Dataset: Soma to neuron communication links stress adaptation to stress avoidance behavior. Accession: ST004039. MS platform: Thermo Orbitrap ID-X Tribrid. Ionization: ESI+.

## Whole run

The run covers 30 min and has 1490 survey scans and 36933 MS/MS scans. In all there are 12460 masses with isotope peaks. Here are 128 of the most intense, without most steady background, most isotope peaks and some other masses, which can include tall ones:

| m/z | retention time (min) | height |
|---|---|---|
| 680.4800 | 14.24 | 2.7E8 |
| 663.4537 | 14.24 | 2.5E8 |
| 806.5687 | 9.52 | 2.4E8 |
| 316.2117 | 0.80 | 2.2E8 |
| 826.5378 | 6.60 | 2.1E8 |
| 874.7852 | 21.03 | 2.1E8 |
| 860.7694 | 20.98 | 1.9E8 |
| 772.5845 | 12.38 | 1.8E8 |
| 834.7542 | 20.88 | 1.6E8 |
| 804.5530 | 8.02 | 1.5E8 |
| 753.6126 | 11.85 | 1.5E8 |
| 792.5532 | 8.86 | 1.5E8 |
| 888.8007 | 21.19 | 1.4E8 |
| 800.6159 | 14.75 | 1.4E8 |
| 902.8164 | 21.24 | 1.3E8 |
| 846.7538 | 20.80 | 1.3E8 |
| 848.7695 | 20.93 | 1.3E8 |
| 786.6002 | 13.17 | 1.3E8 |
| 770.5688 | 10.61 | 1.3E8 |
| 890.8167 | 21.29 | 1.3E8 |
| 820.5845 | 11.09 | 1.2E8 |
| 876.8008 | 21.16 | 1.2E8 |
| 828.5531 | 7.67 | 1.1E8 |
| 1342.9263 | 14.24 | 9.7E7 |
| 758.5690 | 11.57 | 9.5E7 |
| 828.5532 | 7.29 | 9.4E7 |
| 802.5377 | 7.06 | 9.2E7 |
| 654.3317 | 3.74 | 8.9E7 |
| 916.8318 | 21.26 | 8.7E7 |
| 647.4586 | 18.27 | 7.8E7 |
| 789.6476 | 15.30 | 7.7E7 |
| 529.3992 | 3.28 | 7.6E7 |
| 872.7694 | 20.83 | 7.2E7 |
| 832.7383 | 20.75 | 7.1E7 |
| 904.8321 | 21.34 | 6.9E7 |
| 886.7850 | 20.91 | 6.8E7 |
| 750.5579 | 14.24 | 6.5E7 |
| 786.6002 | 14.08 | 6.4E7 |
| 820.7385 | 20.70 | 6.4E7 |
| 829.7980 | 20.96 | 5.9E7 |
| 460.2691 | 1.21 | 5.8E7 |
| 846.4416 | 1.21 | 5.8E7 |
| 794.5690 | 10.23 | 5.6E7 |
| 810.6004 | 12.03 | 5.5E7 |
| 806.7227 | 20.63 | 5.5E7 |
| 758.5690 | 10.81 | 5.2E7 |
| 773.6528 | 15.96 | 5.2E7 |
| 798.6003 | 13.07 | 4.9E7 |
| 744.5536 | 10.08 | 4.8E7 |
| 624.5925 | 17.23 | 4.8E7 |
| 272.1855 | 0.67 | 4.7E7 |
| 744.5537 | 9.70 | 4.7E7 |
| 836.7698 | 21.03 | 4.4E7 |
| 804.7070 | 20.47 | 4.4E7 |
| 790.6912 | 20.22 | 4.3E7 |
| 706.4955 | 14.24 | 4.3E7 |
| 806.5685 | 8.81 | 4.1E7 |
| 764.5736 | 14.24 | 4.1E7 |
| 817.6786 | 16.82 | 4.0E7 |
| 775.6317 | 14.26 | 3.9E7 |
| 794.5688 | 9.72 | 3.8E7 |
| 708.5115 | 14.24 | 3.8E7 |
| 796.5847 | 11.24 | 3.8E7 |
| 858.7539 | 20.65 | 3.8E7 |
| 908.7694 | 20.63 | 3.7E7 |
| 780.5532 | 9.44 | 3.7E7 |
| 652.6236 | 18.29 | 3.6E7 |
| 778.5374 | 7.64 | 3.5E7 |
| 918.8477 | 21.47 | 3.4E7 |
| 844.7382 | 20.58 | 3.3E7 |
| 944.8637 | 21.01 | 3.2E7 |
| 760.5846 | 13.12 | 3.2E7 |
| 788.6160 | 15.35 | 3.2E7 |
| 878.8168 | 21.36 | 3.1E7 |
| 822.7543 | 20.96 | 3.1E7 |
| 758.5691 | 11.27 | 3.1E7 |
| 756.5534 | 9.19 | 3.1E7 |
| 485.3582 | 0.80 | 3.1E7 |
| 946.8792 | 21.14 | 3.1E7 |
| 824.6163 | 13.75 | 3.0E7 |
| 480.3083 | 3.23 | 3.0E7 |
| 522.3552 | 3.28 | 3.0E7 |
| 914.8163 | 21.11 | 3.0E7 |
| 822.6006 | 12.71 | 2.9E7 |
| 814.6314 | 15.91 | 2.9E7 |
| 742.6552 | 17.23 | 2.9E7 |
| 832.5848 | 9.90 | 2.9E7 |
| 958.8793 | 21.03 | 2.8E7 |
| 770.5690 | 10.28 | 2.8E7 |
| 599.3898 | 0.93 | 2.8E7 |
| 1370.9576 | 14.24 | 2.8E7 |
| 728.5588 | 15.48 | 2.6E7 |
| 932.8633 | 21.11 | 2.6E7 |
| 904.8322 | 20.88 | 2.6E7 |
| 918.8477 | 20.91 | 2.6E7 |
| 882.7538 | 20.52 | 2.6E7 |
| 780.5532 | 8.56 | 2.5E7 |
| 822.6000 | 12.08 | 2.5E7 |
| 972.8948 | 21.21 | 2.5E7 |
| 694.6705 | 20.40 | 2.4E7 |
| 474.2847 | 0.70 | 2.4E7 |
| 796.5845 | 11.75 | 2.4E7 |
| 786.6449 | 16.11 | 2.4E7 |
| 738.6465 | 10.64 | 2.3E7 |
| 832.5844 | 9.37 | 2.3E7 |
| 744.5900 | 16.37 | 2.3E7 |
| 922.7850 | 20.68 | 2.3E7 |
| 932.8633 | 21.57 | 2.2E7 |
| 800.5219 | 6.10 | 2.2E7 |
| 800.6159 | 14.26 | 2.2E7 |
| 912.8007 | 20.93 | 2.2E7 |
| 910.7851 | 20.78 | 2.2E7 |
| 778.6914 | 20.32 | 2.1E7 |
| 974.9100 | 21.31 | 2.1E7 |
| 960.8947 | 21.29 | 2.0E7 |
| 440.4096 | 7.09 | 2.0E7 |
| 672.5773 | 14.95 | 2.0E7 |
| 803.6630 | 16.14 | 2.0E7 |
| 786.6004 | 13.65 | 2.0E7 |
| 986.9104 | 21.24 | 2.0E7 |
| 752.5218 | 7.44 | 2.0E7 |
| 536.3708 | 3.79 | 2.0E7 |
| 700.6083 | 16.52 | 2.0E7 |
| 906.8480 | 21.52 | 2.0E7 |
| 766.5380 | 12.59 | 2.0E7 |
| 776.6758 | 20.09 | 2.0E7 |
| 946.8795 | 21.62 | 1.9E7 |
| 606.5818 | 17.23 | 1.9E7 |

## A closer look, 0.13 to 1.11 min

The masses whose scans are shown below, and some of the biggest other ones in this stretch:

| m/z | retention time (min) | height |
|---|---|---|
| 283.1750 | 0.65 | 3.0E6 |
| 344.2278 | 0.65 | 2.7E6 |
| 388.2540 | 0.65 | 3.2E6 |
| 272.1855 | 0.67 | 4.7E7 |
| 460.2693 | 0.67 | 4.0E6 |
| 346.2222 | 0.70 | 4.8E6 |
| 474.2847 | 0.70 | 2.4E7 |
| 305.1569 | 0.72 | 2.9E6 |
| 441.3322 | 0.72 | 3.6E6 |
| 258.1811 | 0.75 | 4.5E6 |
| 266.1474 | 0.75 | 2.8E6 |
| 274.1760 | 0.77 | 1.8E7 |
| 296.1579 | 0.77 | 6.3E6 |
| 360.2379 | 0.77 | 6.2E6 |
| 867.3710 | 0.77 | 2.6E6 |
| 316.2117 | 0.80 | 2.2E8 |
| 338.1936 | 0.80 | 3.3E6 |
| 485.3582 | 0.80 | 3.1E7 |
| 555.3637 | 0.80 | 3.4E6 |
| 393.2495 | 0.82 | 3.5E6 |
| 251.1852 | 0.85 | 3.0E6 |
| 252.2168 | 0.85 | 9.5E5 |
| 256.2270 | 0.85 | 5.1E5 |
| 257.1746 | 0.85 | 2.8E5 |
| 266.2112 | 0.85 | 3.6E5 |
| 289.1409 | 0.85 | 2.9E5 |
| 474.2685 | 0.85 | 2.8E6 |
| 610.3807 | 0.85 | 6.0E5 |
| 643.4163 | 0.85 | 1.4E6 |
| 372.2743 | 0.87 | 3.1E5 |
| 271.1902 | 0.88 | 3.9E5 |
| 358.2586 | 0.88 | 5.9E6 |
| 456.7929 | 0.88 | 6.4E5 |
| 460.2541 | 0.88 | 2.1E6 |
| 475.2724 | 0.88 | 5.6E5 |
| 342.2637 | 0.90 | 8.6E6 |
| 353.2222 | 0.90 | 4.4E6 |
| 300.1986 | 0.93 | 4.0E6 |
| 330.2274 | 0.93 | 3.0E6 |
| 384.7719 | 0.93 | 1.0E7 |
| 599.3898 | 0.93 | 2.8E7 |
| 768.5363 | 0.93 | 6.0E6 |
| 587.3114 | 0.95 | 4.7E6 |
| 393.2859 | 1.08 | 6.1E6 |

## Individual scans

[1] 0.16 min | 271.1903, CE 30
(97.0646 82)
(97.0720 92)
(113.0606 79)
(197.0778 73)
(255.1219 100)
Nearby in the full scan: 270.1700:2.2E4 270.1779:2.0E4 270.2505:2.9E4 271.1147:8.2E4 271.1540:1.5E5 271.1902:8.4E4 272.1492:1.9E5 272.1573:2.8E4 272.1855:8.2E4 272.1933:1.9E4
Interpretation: Ion formula C15H27O4+; adduct and structure open. This scan alone may not settle the call. Much of the strong signal is not assigned to this ion. The spectrum may be mixed.

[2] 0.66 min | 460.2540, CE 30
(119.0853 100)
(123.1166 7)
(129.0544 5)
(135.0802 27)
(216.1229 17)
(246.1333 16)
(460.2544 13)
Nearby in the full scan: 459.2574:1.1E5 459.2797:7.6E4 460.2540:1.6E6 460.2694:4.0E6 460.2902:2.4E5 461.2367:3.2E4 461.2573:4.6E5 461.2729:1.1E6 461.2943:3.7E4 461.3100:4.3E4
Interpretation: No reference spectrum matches. Ranked ion formulas (unconfirmed): C22H38NO9+, score 0.89. If right, neutral C22H34O9, [M+NH4]+. Assuming C22H38NO9+: fragment formulas: 246.1333 C11H20NO5+, 216.1229 C10H18NO4+, 135.0802 C9H11O+, 129.0544 C6H9O3+, 123.1166 C9H15+, 119.0853 C9H11+. The spectrum may be mixed.

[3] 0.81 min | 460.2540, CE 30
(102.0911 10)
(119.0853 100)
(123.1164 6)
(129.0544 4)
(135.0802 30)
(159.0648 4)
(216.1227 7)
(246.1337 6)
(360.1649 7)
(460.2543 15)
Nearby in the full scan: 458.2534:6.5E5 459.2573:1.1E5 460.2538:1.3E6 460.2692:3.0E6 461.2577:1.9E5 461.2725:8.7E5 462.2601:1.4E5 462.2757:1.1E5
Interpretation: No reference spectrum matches. Ranked ion formulas (unconfirmed): C22H38NO9+, score 0.91. Assuming C22H38NO9+: fragments: 360.1649 C16H26NO8+, 246.1337 C11H20NO5+, 216.1227 C10H18NO4+, 159.0648 C7H11O4+, 135.0802 C9H11O+, 129.0544 C6H9O3+, 123.1164 C9H15+, 119.0853 C9H11+. The spectrum may be mixed.

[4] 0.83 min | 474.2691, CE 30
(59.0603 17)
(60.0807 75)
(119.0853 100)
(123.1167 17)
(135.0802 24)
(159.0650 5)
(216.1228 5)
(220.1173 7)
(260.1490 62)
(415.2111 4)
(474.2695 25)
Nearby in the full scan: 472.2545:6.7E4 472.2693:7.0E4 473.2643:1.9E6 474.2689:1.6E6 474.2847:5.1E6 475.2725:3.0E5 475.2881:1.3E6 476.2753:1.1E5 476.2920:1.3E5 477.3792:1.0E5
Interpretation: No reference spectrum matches. Ranked ion formulas (unconfirmed): C23H40NO9+, score 0.73. Assuming C23H40NO9+: fragment formulas: 260.1490 C12H22NO5+, 220.1173 C9H18NO5+, 216.1228 C10H18NO4+, 159.0650 C7H11O4+, 135.0802 C9H11O+, 123.1167 C9H15+, 119.0853 C9H11+. The spectrum may be mixed.

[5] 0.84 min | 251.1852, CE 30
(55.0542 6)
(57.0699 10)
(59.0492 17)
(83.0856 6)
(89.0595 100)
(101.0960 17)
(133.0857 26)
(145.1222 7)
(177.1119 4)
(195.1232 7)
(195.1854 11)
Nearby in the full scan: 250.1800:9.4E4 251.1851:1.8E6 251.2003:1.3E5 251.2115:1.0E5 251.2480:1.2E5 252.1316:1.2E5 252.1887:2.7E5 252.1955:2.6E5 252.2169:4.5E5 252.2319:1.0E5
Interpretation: Level 2: Tetraethyleneglycol monobutyl ether | C12H26O5 | [M+H]+ | CCCCOCCOCCOCCOCCO.
Fragment ions: 195.1232 C8H19O5+ (*OCCOCCOCCOCCO) | 177.1119 C8H17O4+ (*CCOCCOCCOCCO) | 145.1222 C8H17O2+ (*CCOCCOCCCC) | 133.0857 C6H13O3+ (*CCOCCOCCO) | 101.0960 C6H13O+ (*CCOCCCC) | 89.0595 C4H9O2+ (*CCOCCO) | 83.0856 C6H11+ | 59.0492 C3H7O+ | 57.0699 C4H9+ (*CCCC) | 55.0542 C4H7+

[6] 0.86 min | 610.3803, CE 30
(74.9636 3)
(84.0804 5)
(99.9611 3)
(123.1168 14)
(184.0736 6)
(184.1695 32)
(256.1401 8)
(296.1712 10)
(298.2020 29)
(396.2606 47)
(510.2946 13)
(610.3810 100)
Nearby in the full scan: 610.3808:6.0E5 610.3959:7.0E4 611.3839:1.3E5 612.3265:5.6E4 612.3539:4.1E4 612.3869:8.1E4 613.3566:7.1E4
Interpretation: Tentative composition C26H58NO14+. The selected precursor is its M+2 isotope peak.

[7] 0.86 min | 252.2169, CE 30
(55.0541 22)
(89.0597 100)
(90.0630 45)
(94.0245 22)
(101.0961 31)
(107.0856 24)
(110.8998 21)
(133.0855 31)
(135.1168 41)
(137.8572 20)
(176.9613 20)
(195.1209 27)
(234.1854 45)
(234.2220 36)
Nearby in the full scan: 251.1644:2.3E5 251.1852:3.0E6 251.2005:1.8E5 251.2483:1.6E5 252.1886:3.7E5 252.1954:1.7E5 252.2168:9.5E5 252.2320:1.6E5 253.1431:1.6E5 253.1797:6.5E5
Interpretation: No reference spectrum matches. No confident formula.

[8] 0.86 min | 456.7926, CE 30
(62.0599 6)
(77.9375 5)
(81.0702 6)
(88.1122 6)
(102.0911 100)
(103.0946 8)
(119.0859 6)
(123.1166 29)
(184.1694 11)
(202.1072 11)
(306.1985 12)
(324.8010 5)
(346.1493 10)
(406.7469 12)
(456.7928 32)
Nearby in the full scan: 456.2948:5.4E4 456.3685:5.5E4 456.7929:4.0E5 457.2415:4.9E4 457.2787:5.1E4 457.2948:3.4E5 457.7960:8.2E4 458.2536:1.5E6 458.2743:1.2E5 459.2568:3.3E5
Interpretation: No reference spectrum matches. No confident formula. Low-mass fragments fit 123.1166 C9H15+, 102.0911 C5H12NO+, 88.1122 C5H14N+, 81.0702 C6H9+, 62.0599 C2H8NO+. The spectrum may be mixed.

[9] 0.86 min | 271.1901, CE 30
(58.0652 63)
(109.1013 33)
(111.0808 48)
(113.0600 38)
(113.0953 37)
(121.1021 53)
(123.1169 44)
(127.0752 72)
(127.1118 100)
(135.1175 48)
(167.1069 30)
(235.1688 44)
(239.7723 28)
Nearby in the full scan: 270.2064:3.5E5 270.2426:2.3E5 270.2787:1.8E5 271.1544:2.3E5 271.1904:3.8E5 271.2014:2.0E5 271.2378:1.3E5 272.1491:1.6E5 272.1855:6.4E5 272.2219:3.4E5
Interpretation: Tentative composition C15H27O4+. Confidence 0.76. The spectrum may be mixed.
Fragment ions: 235.1688 C15H23O2+ | 167.1069 C10H15O2+ | 135.1175 C10H15+ | 127.1118 C8H15O+ | 127.0752 C7H11O2+ | 123.1169 C9H15+ | 113.0953 C7H13O+ | 113.0600 C6H9O2+ | 111.0808 C7H11O+ | 109.1013 C8H13+

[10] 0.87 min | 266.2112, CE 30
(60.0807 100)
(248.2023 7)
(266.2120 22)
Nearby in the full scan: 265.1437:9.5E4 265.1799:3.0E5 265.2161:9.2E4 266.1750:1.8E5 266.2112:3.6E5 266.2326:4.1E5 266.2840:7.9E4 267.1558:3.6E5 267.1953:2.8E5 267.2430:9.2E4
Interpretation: Tentative composition C16H28NO2+. Confidence 0.90. The spectrum may be mixed.
Fragment ions: 266.2120 C16H28NO2+ (precursor) | 60.0807 C3H10N+

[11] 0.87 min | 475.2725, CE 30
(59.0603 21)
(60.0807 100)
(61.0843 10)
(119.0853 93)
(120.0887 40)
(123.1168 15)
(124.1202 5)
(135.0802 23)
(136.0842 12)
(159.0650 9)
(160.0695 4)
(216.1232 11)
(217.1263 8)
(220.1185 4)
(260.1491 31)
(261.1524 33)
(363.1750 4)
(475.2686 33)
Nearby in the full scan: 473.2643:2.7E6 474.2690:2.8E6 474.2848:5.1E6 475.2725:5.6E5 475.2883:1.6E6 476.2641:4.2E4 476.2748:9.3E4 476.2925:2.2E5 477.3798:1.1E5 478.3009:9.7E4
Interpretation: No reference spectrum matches. No confident formula. Low-mass fragments fit 159.0650 C7H11O4+, 135.0802 C9H11O+, 123.1168 C9H15+, 119.0853 C9H11+, 60.0807 C3H10N+, 59.0603 C2H7N2+. The spectrum may be mixed.

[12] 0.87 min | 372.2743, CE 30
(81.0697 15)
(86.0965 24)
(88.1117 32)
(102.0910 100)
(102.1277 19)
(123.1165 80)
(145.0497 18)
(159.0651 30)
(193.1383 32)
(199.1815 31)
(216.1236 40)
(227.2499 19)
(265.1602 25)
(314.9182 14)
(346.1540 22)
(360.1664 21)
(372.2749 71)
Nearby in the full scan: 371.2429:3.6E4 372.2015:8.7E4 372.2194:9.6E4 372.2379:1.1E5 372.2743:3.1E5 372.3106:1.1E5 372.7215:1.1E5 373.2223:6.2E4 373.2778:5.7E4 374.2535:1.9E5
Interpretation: Tentative composition C20H38NO5+. Confidence 0.67. The spectrum may be mixed.
Fragment ions: 372.2749 C20H38NO5+ (precursor) | 216.1236 C10H18NO4+ | 159.0651 C7H11O4+ | 145.0497 C6H9O4+ | 123.1165 C9H15+ | 102.1277 C6H16N+ | 102.0910 C5H12NO+ | 88.1117 C5H14N+ | 86.0965 C5H12N+ | 81.0697 C6H9+

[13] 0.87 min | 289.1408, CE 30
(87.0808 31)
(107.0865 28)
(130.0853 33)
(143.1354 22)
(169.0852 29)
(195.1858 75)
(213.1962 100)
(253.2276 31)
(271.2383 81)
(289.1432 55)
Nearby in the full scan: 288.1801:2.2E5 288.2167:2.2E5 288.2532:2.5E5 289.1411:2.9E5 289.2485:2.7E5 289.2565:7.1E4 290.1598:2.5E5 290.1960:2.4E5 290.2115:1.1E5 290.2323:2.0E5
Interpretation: Elutes with scan 5, and together they fit one molecule, C12H26O5, as [M+H]+ there and [M+K]+ here. So this ion is probably C12H26KO5+.

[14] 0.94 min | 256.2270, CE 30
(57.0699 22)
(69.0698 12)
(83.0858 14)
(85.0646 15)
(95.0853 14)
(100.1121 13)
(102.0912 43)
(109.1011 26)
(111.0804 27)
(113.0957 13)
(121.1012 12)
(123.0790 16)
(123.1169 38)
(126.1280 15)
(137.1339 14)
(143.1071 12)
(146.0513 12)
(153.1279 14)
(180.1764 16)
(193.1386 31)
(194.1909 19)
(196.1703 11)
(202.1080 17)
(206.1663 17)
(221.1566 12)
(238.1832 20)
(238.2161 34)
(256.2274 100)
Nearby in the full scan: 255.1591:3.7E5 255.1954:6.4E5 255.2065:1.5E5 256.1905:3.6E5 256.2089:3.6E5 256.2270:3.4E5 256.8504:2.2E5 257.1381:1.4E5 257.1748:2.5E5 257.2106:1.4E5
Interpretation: Ion formula C15H30NO2+; adduct and structure open. Confidence 0.99.
Fragment ions: 256.2274 C15H30NO2+ (precursor) | 238.2161 C15H28NO+ | 206.1663 C14H22O+• | 194.1909 C13H24N+ | 153.1279 C10H17O+ | 143.1071 C8H15O2+ | 123.1169 C9H15+ | 121.1012 C9H13+ | 113.0957 C7H13O+ | 111.0804 C7H11O+ | 109.1011 C8H13+ | 95.0853 C7H11+ | 85.0646 C5H9O+ | 83.0858 C6H11+ | 69.0698 C5H9+ | 57.0699 C4H9+

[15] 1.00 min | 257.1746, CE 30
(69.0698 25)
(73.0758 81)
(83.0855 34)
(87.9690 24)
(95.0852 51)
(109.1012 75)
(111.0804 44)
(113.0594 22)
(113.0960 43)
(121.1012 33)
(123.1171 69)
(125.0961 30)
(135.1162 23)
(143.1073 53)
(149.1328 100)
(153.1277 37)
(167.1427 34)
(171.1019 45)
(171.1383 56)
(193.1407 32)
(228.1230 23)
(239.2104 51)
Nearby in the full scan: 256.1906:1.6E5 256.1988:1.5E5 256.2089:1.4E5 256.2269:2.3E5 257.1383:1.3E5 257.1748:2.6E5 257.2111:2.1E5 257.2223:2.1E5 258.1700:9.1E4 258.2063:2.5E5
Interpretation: Ion formula C14H25O4+; adduct and structure open. Confidence 0.95.
Fragment ions: 171.1383 C10H19O2+ | 171.1019 C9H15O3+ | 167.1427 C11H19O+ | 153.1277 C10H17O+ | 149.1328 C11H17+ | 143.1073 C8H15O2+ | 135.1162 C10H15+ | 125.0961 C8H13O+ | 123.1171 C9H15+ | 121.1012 C9H13+ | 113.0960 C7H13O+ | 113.0594 C6H9O2+ | 111.0804 C7H11O+ | 109.1012 C8H13+ | 95.0852 C7H11+ | 83.0855 C6H11+ | 69.0698 C5H9+

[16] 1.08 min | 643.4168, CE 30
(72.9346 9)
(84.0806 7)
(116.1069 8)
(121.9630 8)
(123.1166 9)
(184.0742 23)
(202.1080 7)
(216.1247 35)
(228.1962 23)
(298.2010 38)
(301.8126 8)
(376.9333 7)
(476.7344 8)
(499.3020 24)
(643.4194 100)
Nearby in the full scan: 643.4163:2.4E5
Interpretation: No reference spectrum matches. No confident formula. Low-mass fragments fit 123.1166 C9H15+, 116.1069 C6H14NO+, 84.0806 C5H10N+.

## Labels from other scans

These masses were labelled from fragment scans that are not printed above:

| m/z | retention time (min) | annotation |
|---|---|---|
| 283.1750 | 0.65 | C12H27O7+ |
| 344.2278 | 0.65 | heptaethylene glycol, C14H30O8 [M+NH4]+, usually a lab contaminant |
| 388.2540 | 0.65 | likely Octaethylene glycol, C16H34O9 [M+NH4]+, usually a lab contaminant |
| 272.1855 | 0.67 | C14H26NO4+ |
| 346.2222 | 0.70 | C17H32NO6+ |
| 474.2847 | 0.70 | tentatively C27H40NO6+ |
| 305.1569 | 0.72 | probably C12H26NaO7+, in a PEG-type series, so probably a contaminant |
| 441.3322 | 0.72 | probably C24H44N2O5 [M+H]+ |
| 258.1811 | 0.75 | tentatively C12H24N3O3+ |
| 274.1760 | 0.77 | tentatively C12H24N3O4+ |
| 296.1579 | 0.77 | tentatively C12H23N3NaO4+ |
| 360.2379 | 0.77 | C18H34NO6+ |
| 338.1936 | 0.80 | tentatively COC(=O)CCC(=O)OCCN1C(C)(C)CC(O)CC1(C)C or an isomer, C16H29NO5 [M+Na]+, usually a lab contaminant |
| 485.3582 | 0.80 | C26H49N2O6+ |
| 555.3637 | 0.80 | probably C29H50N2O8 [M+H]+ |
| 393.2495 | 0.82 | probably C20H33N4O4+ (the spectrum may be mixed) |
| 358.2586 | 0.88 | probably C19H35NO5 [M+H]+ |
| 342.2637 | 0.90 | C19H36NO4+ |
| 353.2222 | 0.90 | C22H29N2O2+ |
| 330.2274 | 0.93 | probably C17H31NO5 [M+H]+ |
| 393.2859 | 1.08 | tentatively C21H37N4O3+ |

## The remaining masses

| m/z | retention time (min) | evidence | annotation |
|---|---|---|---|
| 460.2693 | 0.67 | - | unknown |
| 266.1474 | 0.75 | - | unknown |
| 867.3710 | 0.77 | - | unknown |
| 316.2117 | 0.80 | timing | probably [M+H]+ of the molecule that gives 338.1936 (tentatively COC(=O)CCC(=O)OCCN1C(C)(C)CC(O)CC1(C)C or an isomer), usually a lab contaminant |
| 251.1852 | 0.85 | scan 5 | putatively Tetraethyleneglycol monobutyl ether, C12H26O5 [M+H]+, usually a lab contaminant |
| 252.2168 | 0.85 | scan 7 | unknown |
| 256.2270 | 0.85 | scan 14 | C15H30NO2+ |
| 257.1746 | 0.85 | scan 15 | C14H25O4+ |
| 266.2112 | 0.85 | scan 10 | tentatively C16H28NO2+ (the spectrum may be mixed) |
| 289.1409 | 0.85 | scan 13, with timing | probably [M+K]+ of the molecule that gives 251.1852 (putatively Tetraethyleneglycol monobutyl ether), usually a lab contaminant |
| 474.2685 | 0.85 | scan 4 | unknown |
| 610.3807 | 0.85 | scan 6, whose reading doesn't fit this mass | unknown |
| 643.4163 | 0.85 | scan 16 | unknown |
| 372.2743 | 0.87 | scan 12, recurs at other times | tentatively C20H38NO5+ (the spectrum may be mixed) (perhaps background, or a peak's tail) |
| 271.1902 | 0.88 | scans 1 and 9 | probably C15H27O4+ (the spectrum may be mixed) |
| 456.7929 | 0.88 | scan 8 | unknown |
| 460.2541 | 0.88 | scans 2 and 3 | unknown |
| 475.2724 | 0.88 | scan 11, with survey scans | probably an isotope peak of 474.2685 |
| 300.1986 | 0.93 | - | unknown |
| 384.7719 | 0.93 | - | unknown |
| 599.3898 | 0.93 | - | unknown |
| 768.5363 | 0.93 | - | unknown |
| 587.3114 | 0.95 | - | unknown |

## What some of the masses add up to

- At 0.80 min, 2 masses probably come from one molecule, tentatively COC(=O)CCC(=O)OCCN1C(C)(C)CC(O)CC1(C)C or an isomer (C16H29NO5), usually a lab contaminant: 338.1936 [M+Na]+ and 316.2117 [M+H]+.
- At 0.85 min, 2 masses probably come from one molecule, putatively Tetraethyleneglycol monobutyl ether (C12H26O5), usually a lab contaminant: 251.1852 [M+H]+ and 289.1409 [M+K]+.